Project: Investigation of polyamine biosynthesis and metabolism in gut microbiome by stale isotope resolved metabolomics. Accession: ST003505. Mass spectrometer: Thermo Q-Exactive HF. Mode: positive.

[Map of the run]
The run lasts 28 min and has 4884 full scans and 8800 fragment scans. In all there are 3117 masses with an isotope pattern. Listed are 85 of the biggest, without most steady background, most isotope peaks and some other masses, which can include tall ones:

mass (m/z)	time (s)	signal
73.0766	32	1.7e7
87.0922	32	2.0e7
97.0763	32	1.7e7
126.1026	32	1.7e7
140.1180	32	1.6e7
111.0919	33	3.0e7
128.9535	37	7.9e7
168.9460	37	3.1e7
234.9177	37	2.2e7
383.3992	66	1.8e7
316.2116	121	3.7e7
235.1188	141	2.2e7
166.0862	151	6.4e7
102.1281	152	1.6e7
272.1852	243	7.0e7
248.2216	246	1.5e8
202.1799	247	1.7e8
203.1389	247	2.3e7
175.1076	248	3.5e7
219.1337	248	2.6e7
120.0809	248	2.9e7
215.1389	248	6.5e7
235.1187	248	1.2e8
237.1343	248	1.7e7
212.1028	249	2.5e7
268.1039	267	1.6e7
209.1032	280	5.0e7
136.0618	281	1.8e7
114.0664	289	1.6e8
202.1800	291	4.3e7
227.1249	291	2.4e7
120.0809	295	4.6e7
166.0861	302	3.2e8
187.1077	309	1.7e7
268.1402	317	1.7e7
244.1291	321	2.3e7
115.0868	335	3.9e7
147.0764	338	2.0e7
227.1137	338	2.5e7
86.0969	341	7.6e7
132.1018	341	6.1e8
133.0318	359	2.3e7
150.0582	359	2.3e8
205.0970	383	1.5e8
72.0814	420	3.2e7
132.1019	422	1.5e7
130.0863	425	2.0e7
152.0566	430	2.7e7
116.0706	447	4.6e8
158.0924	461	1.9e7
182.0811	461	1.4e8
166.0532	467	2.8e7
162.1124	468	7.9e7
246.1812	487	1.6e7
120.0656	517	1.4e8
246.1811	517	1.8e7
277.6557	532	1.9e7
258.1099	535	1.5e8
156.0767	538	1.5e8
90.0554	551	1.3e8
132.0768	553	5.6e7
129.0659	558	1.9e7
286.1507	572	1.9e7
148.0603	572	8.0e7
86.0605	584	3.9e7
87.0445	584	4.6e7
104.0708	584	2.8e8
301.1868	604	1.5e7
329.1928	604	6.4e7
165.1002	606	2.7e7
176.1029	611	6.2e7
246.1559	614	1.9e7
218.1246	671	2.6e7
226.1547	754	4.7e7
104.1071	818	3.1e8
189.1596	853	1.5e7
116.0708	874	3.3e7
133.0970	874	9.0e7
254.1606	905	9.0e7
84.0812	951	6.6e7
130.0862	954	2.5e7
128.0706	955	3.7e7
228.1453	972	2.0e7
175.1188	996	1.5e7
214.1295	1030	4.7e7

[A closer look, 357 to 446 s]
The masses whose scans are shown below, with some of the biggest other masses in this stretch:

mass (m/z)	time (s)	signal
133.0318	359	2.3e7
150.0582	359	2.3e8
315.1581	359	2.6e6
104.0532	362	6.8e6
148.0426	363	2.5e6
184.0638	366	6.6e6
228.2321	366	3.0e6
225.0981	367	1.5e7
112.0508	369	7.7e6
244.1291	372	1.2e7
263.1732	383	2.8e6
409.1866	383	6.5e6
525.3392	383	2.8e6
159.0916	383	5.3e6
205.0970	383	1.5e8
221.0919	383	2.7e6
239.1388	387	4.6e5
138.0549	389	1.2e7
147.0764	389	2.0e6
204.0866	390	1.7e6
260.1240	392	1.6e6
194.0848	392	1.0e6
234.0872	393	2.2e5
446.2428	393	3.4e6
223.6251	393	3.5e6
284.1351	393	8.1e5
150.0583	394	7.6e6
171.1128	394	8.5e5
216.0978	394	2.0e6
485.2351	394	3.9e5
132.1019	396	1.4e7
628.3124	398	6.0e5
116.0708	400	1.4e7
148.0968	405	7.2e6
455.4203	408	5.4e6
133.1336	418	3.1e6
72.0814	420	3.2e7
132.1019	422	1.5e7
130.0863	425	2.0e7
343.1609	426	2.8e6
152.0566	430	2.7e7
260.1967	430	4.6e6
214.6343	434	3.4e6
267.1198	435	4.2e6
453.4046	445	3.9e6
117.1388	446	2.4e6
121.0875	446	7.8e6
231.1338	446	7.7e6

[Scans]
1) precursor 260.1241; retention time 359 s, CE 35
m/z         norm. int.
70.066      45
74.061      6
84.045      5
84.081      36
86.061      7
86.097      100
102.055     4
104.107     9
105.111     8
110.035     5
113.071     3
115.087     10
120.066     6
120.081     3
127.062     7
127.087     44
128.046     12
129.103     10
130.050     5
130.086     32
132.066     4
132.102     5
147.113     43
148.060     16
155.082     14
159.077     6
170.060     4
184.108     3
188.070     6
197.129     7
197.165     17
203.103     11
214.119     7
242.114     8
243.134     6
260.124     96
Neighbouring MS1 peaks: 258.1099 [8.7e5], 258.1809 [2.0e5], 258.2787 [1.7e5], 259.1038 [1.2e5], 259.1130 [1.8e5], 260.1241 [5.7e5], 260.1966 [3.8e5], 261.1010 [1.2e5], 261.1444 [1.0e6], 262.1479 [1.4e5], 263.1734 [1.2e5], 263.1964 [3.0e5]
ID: Likely formula C10H17N3O5 ([M+H]+, ion C10H18N3O5+).
Peaks:
  260.124 C10H18N3O5+ (precursor)
  242.114 C10H16N3O4+ (H2O lost)
  214.119 C9H16N3O3+ (CH2O2 lost)
  203.103 C8H15N2O4+ (C2H3NO lost)
  159.077 C6H11N2O3+
  155.082 C7H11N2O2+
  148.060 C5H10NO4+
  147.113 C6H15N2O2+
  132.102 C6H14NO2+
  130.086 C6H12NO2+
  130.050 C5H8NO3+
  129.103 C6H13N2O+
  128.046 C4H6N3O2+
  127.087 C6H11N2O+
  120.066 C4H10NO3+
  115.087 C5H11N2O+
  110.035 C4H4N3O+
  104.107 C5H14NO+
  102.055 C4H8NO2+
  86.097 C5H12N+
  86.061 C4H8NO+
  84.081 C5H10N+
  84.045 C4H6NO+
  74.061 C3H8NO+
  70.066 C4H8N+

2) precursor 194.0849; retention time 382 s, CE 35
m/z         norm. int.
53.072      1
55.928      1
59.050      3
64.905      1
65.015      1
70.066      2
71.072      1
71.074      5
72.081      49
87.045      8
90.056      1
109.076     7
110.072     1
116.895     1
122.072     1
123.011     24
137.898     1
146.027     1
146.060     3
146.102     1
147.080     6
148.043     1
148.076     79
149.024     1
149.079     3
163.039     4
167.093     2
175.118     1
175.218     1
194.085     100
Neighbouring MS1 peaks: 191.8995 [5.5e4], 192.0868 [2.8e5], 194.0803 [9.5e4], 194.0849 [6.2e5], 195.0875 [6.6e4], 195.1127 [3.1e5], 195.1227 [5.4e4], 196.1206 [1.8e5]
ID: Best ion formula, uncertain: C7H16NO3S+. A better scan would help confirm this.
Peaks:
  194.085 C7H16NO3S+ (precursor)
  123.011 C3H7O3S+ (C4H9N lost)
  87.045 C4H7O2+
  72.081 C4H10N+
Chance of each structure:
  C=C[N+](C)(C)CCCS(=O)(=O)O as [M]+ (in silico) (0.09)
  3-[2-hydroxypropyl(methyl)amino]propane-1-sulfonic acid, CC(O)CN(C)CCCS(=O)(=O)O as [M+H-H2O]+ (0.03)
  none of these (0.88)

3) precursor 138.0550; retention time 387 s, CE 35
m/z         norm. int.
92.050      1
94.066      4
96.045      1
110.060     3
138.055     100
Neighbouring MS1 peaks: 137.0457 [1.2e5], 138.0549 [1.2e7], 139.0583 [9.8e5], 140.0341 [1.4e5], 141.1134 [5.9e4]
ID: Composition C7H8NO2+; not identified further. May be an in-source fragment.
Peaks:
  138.055 C7H8NO2+ (precursor)
  110.060 C6H8NO+ (CO lost)
  96.045 C5H6NO+ (C2H2O lost)
  94.066 C6H8N+ (CO2 lost)
  92.050 C6H6N+ (CH2O2 lost)

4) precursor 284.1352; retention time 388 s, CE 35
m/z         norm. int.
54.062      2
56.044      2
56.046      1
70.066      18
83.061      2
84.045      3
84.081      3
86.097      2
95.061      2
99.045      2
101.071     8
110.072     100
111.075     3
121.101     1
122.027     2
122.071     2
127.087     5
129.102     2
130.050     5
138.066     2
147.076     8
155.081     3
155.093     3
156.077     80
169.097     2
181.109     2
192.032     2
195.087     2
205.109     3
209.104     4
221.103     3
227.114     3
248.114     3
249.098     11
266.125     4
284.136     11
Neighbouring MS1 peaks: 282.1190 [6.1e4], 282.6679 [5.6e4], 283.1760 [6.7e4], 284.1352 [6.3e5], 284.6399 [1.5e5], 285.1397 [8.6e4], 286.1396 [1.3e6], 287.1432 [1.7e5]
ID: Likely formula C11H17N5O4 ([M+H]+, ion C11H18N5O4+). Likely class: Carboxylic acids and derivatives.
Peaks:
  284.136 C11H18N5O4+ (precursor)
  266.125 C11H16N5O3+ (H2O lost)
  249.098 C11H13N4O3+ (H2O + NH3 lost)
  209.104 C9H13N4O2+ (C2H5NO2 lost)
  156.077 C6H10N3O2+
  147.076 C5H11N2O3+
  130.050 C5H8NO3+
  127.087 C6H11N2O+
  110.072 C5H8N3+
  101.071 C4H9N2O+
  70.066 C4H8N+
Chance of each structure for C11H17N5O4 [M+H]+:
  Histidylglutamine, NC(=O)CCC(NC(=O)C(N)Cc1c[nH]cn1)C(=O)O (0.10)
  glutaminylhistidine, NC(=O)CCC(N)C(=O)NC(Cc1cnc[nH]1)C(=O)O (0.04)
  none of these (0.86)

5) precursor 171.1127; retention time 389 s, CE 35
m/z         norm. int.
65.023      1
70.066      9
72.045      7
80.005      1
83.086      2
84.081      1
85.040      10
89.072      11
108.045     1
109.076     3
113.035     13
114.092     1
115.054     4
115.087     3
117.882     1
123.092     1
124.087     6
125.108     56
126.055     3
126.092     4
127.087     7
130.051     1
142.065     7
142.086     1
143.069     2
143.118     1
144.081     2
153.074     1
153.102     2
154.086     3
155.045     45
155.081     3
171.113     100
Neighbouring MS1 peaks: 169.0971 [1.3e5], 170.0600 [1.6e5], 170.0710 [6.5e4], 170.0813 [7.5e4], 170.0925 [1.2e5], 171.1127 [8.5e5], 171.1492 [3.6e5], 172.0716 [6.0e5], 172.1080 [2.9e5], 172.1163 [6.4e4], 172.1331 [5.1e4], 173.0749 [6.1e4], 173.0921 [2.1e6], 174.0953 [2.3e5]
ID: Composition C8H15N2O2+; not identified further.
Peaks:
  171.113 C8H15N2O2+ (precursor)
  155.081 C7H11N2O2+ (CH4 lost)
  154.086 C8H12NO2+ (NH3 lost)
  127.087 C6H11N2O+ (C2H4O lost)
  126.092 C7H12NO+ (CH3NO lost)
  126.055 C6H8NO2+ (C2H7N lost)
  125.108 C7H13N2+ (CH2O2 lost)
  115.087 C5H11N2O+ (C3H4O lost)
  113.035 C4H5N2O2+ (C4H10 lost)
  109.076 C6H9N2+ (C2H6O2 lost)
  89.072 C3H9N2O+ (C5H6O lost)
  85.040 C3H5N2O+ (C5H10O lost)
  72.045 C3H6NO+ (C5H9NO lost)
  70.066 C4H8N+

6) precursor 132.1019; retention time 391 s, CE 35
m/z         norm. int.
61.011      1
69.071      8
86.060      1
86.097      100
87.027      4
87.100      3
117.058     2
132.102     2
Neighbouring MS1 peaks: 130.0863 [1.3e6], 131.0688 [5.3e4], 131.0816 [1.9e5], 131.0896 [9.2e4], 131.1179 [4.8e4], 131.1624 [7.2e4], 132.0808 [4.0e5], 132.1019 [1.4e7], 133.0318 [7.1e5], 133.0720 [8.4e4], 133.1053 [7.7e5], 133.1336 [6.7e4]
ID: Composition C6H14NO2+; not identified further. Likely class: Carboxylic acids and derivatives. May be an in-source fragment.
Peaks:
  132.102 C6H14NO2+ (precursor)
  86.097 C5H12N+ (CH2O2 lost)
  69.071 C5H9+ (CH5NO2 lost)

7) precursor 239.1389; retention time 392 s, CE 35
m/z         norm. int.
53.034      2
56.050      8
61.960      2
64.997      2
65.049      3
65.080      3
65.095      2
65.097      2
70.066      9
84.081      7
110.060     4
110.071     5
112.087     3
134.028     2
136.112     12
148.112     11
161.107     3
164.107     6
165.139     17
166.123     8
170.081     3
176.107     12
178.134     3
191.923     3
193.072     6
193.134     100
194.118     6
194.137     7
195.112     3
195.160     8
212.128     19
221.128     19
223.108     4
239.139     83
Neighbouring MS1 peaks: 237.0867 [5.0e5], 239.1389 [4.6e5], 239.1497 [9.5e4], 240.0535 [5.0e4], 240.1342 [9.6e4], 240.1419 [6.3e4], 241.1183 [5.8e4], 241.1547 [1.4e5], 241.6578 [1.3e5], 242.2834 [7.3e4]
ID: Composition C12H19N2O3+; not identified further.
Peaks:
  239.139 C12H19N2O3+ (precursor)
  221.128 C12H17N2O2+ (H2O lost)
  212.128 C11H18NO3+ (HCN lost)
  194.118 C11H16NO2+ (CH3NO lost)
  193.134 C11H17N2O+ (CH2O2 lost)
  176.107 C11H14NO+ (CH5NO2 lost)
  166.123 C10H16NO+ (C2H3NO2 lost)
  165.139 C10H17N2+ (C2H2O3 lost)
  164.107 C10H14NO+ (C2H5NO2 lost)
  148.112 C10H14N+ (C2H5NO3 lost)
  136.112 C9H14N+
  84.081 C5H10N+
  70.066 C4H8N+
  56.050 C3H6N+
Chance of each structure for C12H18N2O3 [M+H]+:
  O=C(O)C1C2CNCC(C2)C2CCCC(=O)N21 (0.04)
  2-amino-6-(2-formyl-5-methylpyrrol-1-yl)hexanoic acid, Cc1ccc(C=O)n1CCCCC(N)C(=O)O (in silico) (0.04)
  O=C(O)C1CC2(CN1)CC1(CCCC1)NC2=O (0.03)
  none of these (0.89)

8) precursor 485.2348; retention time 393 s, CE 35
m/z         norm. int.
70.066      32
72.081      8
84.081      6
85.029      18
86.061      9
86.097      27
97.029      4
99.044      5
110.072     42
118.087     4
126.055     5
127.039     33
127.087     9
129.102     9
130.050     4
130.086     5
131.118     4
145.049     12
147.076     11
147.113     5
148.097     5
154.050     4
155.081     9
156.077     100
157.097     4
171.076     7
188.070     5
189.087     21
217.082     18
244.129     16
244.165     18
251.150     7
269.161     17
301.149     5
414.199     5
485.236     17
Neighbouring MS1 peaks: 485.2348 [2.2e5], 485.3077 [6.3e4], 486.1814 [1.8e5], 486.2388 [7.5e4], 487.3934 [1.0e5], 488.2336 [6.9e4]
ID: Likely formula C20H32N6O8 ([M+H]+, ion C20H33N6O8+). Likely class: Polypeptides.
Peaks:
  485.236 C20H33N6O8+ (precursor)
  414.199 C17H28N5O7+ (C3H5NO lost)
  244.165 C11H22N3O3+
  244.129 C10H18N3O4+
  217.082 C8H13N2O5+
  189.087 C7H13N2O4+
  188.070 C11H10NO2+
  171.076 C7H11N2O3+
  157.097 C7H13N2O2+
  156.077 C6H10N3O2+
  155.081 C7H11N2O2+
  154.050 C7H8NO3+
  148.097 C6H14NO3+
  147.113 C6H15N2O2+
  147.076 C5H11N2O3+
  145.049 C6H9O4+
  131.118 C6H15N2O+
  130.086 C6H12NO2+
  129.102 C6H13N2O+
  127.087 C6H11N2O+
  127.039 C6H7O3+
  126.055 C6H8NO2+
  118.087 C5H12NO2+
  110.072 C5H8N3+
  99.044 C5H7O2+
  86.097 C5H12N+
  86.061 C4H8NO+
  85.029 C4H5O2+
  84.081 C5H10N+
  72.081 C4H10N+
  70.066 C4H8N+
Chance of each structure for C20H32N6O8 [M+H]+:
  CC(C)CC(NC(=O)C(CCC(=O)O)NC(=O)C(N)CO)C(=O)NC(Cc1cnc[nH]1)C(=O)O (in silico) (0.09)
  CCC(C)C(NC(=O)C(CCC(=O)O)NC(=O)C(N)CO)C(=O)NC(Cc1cnc[nH]1)C(=O)O (in silico) (0.08)
  none of these (0.83)

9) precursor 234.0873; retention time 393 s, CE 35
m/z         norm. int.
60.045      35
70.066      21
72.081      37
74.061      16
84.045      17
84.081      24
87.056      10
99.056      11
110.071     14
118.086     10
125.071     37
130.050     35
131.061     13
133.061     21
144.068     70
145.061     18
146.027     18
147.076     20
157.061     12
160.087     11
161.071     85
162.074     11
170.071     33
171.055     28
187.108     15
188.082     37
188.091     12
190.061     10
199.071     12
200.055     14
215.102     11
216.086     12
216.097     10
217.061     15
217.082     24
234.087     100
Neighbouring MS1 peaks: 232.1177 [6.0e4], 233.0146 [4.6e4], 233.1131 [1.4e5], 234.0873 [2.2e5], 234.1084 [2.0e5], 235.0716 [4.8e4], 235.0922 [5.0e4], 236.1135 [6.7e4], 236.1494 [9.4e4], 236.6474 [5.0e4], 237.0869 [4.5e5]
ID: Likely formula C11H11N3O3 ([M+H]+, ion C11H12N3O3+).
Peaks:
  234.087 C11H12N3O3+ (precursor)
  217.061 C11H9N2O3+ (NH3 lost)
  190.061 C9H8N3O2+ (C2H4O lost)
  188.082 C10H10N3O+ (CH2O2 lost)
  171.055 C10H7N2O+ (CH5NO2 lost)
  170.071 C10H8N3+ (CH2O2 + H2O lost)
  161.071 C9H9N2O+ (C2H3NO2 lost)
  160.087 C9H10N3+ (C2H2O3 lost)
  157.061 C6H9N2O3+ (C5H3N lost)
  145.061 C5H9N2O3+ (C6H3N lost)
  144.068 C9H8N2+•
  131.061 C8H7N2+
  130.050 C5H8NO3+
  125.071 C6H9N2O+
  110.071 C5H8N3+
  99.056 C4H7N2O+
  87.056 C3H7N2O+
  84.045 C4H6NO+
  74.061 C3H8NO+
  70.066 C4H8N+
  60.045 C2H6NO+

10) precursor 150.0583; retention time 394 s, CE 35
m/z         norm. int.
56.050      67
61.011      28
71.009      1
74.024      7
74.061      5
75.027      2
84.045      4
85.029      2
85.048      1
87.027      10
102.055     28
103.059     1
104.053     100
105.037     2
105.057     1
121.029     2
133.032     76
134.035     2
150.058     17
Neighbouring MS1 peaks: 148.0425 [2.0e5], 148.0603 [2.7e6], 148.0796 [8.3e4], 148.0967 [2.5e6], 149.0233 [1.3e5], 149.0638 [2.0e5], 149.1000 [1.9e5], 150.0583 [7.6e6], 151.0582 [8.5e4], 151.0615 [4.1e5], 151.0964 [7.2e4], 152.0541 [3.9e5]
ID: Neutral formula C5H11NO2S ([M+H]+); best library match Methionine, SMILES CSCCC(N)C(=O)O. (Organic acids and derivatives / Carboxylic acids and derivatives).
Peaks:
  150.058 C5H12NO2S+ (precursor)
  133.032 C5H9O2S+ (NH3 lost)
  105.037 C4H9OS+ (CH3NO lost)
  104.053 C4H10NS+ (CH2O2 lost)
  102.055 C4H8NO2+ (CH4S lost)
  87.027 C4H7S+ (CH5NO2 lost)
  85.029 C4H5O2+
  84.045 C4H6NO+
  74.061 C3H8NO+ (C2H4OS lost)
  74.024 C2H4NO2+ (C3H8S lost)
  61.011 C2H5S+ (C3H7NO2 lost)
  56.050 C3H6N+ (C2H6O2S lost)

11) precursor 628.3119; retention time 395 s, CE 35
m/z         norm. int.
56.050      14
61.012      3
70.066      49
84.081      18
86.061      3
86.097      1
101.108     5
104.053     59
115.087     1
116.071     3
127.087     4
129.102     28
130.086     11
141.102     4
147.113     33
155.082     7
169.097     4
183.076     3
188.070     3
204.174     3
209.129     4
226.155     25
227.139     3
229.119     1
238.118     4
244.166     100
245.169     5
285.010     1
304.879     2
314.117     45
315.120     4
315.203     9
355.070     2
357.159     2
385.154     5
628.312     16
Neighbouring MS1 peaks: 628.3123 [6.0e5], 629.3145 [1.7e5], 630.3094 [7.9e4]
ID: Likely formula C27H45N7O8S ([M+H]+, ion C27H46N7O8S+). Likely class: Polypeptides.
Peaks:
  628.312 C27H46N7O8S+ (precursor)
  244.166 C11H22N3O3+
  226.155 C11H20N3O2+
  209.129 C11H17N2O2+
  169.097 C8H13N2O2+
  155.082 C7H11N2O2+
  147.113 C6H15N2O2+
  141.102 C7H13N2O+
  130.086 C6H12NO2+
  129.102 C6H13N2O+
  104.053 C4H10NS+
  101.108 C5H13N2+
  84.081 C5H10N+
  70.066 C4H8N+
  56.050 C3H6N+
Chance of each structure for C27H45N7O8S [M+H]+:
  CSCCC(NC(=O)C(C)NC(=O)C1CCC(=O)N1)C(=O)NC(C)C(=O)N1CCCC1C(=O)NC(CCCCN)C(=O)O (in silico) (0.14)
  none of these (0.86)

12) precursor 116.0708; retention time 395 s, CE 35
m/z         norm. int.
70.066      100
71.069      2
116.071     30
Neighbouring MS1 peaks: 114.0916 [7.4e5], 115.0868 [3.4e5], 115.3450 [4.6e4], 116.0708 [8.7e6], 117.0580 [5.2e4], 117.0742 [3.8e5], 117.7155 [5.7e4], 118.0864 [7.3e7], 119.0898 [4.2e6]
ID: Composition C5H10NO2+; not identified further. May be an in-source fragment.
Peaks:
  116.071 C5H10NO2+ (precursor)
  70.066 C4H8N+ (CH2O2 lost)

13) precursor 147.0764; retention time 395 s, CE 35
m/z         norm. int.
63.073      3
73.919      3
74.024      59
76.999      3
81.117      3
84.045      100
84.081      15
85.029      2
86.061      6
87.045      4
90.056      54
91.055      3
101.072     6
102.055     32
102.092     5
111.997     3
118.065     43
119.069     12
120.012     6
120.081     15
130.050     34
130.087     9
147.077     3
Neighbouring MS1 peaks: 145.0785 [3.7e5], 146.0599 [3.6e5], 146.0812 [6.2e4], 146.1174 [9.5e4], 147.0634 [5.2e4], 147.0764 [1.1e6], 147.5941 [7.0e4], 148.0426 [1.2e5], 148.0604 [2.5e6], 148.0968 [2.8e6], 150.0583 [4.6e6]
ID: Composition C5H11N2O3+; not identified further. Likely class: Carboxylic acids and derivatives.
Peaks:
  147.077 C5H11N2O3+ (precursor)
  130.050 C5H8NO3+ (NH3 lost)
  102.055 C4H8NO2+ (CH3NO lost)
  101.072 C4H9N2O+ (CH2O2 lost)
  90.056 C3H8NO2+ (C2H3NO lost)
  87.045 C4H7O2+ (CH4N2O lost)
  86.061 C4H8NO+ (CH3NO2 lost)
  84.045 C4H6NO+ (CH5NO2 lost)
  74.024 C2H4NO2+ (C3H7NO lost)

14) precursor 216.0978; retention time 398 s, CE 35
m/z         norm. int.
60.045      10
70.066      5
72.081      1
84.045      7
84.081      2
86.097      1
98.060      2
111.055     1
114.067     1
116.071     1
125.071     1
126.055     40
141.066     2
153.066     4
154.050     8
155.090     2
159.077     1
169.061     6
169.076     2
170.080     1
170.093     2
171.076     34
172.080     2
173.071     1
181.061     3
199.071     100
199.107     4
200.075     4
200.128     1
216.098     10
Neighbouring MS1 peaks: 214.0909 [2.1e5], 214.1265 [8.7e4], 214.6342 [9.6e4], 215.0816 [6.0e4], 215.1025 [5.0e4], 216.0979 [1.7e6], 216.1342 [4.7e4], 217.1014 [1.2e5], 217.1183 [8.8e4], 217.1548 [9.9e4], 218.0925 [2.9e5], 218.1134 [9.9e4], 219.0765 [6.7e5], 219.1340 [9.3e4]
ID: Composition C8H14N3O4+; not identified further. May be an in-source fragment.
Peaks:
  216.098 C8H14N3O4+ (precursor)
  199.071 C8H11N2O4+ (NH3 lost)
  171.076 C7H11N2O3+ (CH3NO lost)
  169.061 C7H9N2O3+ (CH5NO lost)
  154.050 C7H8NO3+ (CH6N2O lost)
  126.055 C6H8NO2+ (C2H6N2O2 lost)
  84.045 C4H6NO+
  70.066 C4H8N+
  60.045 C2H6NO+

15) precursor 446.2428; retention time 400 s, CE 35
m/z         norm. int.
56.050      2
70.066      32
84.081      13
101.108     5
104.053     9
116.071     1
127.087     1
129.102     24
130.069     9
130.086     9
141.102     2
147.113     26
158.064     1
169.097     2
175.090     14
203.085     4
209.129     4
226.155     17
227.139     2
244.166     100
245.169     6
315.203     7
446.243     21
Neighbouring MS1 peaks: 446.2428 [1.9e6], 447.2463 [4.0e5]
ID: Likely formula C19H35N5O5S ([M+H]+, ion C19H36N5O5S+).
Peaks:
  446.243 C19H36N5O5S+ (precursor)
  315.203 C14H27N4O4+
  244.166 C11H22N3O3+
  226.155 C11H20N3O2+
  203.085 C8H15N2O2S+
  175.090 C7H15N2OS+
  147.113 C6H15N2O2+
  130.086 C6H12NO2+
  130.069 C6H12NS+
  129.102 C6H13N2O+
  104.053 C4H10NS+
  101.108 C5H13N2+
  84.081 C5H10N+
  70.066 C4H8N+
Chance of each structure for C19H35N5O5S [M+H]+:
  CSCCC(N)C(=O)NC(C)C(=O)N1CCCC1C(=O)NC(CCCCN)C(=O)O (in silico) (0.23)
  none of these (0.77)

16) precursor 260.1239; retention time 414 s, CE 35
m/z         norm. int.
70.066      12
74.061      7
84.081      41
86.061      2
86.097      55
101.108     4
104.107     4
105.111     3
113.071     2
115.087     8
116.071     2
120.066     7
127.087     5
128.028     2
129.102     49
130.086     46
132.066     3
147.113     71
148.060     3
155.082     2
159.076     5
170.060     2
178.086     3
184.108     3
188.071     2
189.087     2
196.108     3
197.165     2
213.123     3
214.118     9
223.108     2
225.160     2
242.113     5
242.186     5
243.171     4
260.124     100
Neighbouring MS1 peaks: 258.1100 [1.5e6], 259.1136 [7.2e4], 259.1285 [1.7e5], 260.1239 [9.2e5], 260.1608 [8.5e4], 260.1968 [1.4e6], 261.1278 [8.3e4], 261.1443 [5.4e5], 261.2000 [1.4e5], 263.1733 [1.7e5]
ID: Likely formula C10H17N3O5 ([M+H]+, ion C10H18N3O5+). Likely class: Carboxylic acids and derivatives.
Peaks:
  260.124 C10H18N3O5+ (precursor)
  242.113 C10H16N3O4+ (H2O lost)
  214.118 C9H16N3O3+ (CH2O2 lost)
  196.108 C9H14N3O2+ (CH2O2 + H2O lost)
  184.108 C8H14N3O2+ (C2H4O3 lost)
  159.076 C6H11N2O3+
  148.060 C5H10NO4+
  147.113 C6H15N2O2+
  130.086 C6H12NO2+
  129.102 C6H13N2O+
  127.087 C6H11N2O+
  120.066 C4H10NO3+
  115.087 C5H11N2O+
  104.107 C5H14NO+
  101.108 C5H13N2+
  86.097 C5H12N+
  84.081 C5H10N+
  74.061 C3H8NO+
  70.066 C4H8N+

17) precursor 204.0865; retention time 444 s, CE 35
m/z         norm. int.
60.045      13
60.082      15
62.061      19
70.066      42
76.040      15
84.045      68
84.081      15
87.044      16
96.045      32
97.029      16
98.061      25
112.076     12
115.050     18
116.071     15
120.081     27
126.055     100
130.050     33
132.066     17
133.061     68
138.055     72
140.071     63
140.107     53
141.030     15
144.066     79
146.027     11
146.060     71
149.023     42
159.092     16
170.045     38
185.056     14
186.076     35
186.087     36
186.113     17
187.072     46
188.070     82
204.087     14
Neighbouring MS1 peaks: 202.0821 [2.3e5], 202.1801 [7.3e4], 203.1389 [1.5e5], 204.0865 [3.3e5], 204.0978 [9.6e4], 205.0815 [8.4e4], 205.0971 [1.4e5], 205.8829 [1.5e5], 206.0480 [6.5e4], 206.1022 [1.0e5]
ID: Composition C8H14NO5+; not identified further.
Peaks:
  204.087 C8H14NO5+ (precursor)
  186.076 C8H12NO4+ (H2O lost)
  170.045 C7H8NO4+
  144.066 C6H10NO3+ (C2H4O2 lost)
  140.071 C7H10NO2+ (CH2O2 + H2O lost)
  138.055 C7H8NO2+
  132.066 C5H10NO3+ (C3H4O2 lost)
  130.050 C5H8NO3+ (C3H6O2 lost)
  126.055 C6H8NO2+ (C2H6O3 lost)
  116.071 C5H10NO2+ (C3H4O3 lost)
  112.076 C6H10NO+ (C2H4O4 lost)
  98.061 C5H8NO+
  97.029 C5H5O2+
  96.045 C5H6NO+
  87.044 C4H7O2+
  84.081 C5H10N+
  84.045 C4H6NO+
  76.040 C2H6NO2+
  70.066 C4H8N+
  62.061 C2H8NO+
  60.082 C3H10N+
  60.045 C2H6NO+

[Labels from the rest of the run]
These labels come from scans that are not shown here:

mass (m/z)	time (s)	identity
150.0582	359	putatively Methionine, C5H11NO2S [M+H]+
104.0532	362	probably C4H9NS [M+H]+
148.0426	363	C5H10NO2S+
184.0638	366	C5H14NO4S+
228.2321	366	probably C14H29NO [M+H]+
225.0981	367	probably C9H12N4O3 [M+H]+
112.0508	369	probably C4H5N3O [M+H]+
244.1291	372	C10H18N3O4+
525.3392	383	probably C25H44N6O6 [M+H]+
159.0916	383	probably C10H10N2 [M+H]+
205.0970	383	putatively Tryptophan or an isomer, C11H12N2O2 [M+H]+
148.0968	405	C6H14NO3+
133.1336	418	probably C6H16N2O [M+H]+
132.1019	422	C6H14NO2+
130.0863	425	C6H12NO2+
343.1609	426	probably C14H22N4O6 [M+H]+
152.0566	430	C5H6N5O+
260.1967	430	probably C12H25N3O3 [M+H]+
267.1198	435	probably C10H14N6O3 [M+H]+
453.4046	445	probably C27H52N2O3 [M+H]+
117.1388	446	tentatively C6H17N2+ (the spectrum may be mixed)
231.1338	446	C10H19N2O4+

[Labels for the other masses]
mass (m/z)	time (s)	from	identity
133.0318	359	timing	probably [M+H-NH3]+ of the molecule that gives 150.0582 (putatively Methionine)
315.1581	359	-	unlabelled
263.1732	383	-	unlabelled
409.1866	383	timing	probably [2M+H]+ of the molecule that gives 205.0970 (putatively Tryptophan or an isomer)
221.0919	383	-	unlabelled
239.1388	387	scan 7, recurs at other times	C12H19N2O3+ (perhaps background, or a peak's tail)
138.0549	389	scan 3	C7H8NO2+
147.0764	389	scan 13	C5H11N2O3+
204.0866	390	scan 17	C8H14NO5+
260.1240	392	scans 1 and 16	probably C10H17N3O5 [M+H]+
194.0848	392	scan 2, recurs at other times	tentatively C7H16NO3S+ (perhaps background, or a peak's tail)
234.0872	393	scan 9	probably C11H11N3O3 [M+H]+
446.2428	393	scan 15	probably C19H35N5O5S [M+H]+
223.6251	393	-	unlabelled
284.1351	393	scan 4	probably C11H17N5O4 [M+H]+
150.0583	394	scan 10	putatively Methionine, C5H11NO2S [M+H]+
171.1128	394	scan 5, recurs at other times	C8H15N2O2+ (perhaps background, or a peak's tail)
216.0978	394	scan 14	C8H14N3O4+
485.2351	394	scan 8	probably C20H32N6O8 [M+H]+
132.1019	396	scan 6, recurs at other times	C6H14NO2+ (perhaps background, or a peak's tail)
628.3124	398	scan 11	probably C27H45N7O8S [M+H]+
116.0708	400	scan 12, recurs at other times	C5H10NO2+ (perhaps background, or a peak's tail)
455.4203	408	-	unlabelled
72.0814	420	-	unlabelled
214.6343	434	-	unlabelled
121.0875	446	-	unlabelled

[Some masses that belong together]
- At 359 s, 2 masses probably come from one molecule, putatively Methionine (C5H11NO2S): 150.0582 [M+H]+ and 133.0318 [M+H-NH3]+.
- At 383 s, 2 masses probably come from one molecule, putatively Tryptophan or an isomer (C11H12N2O2): 205.0970 [M+H]+ and 409.1866 [2M+H]+.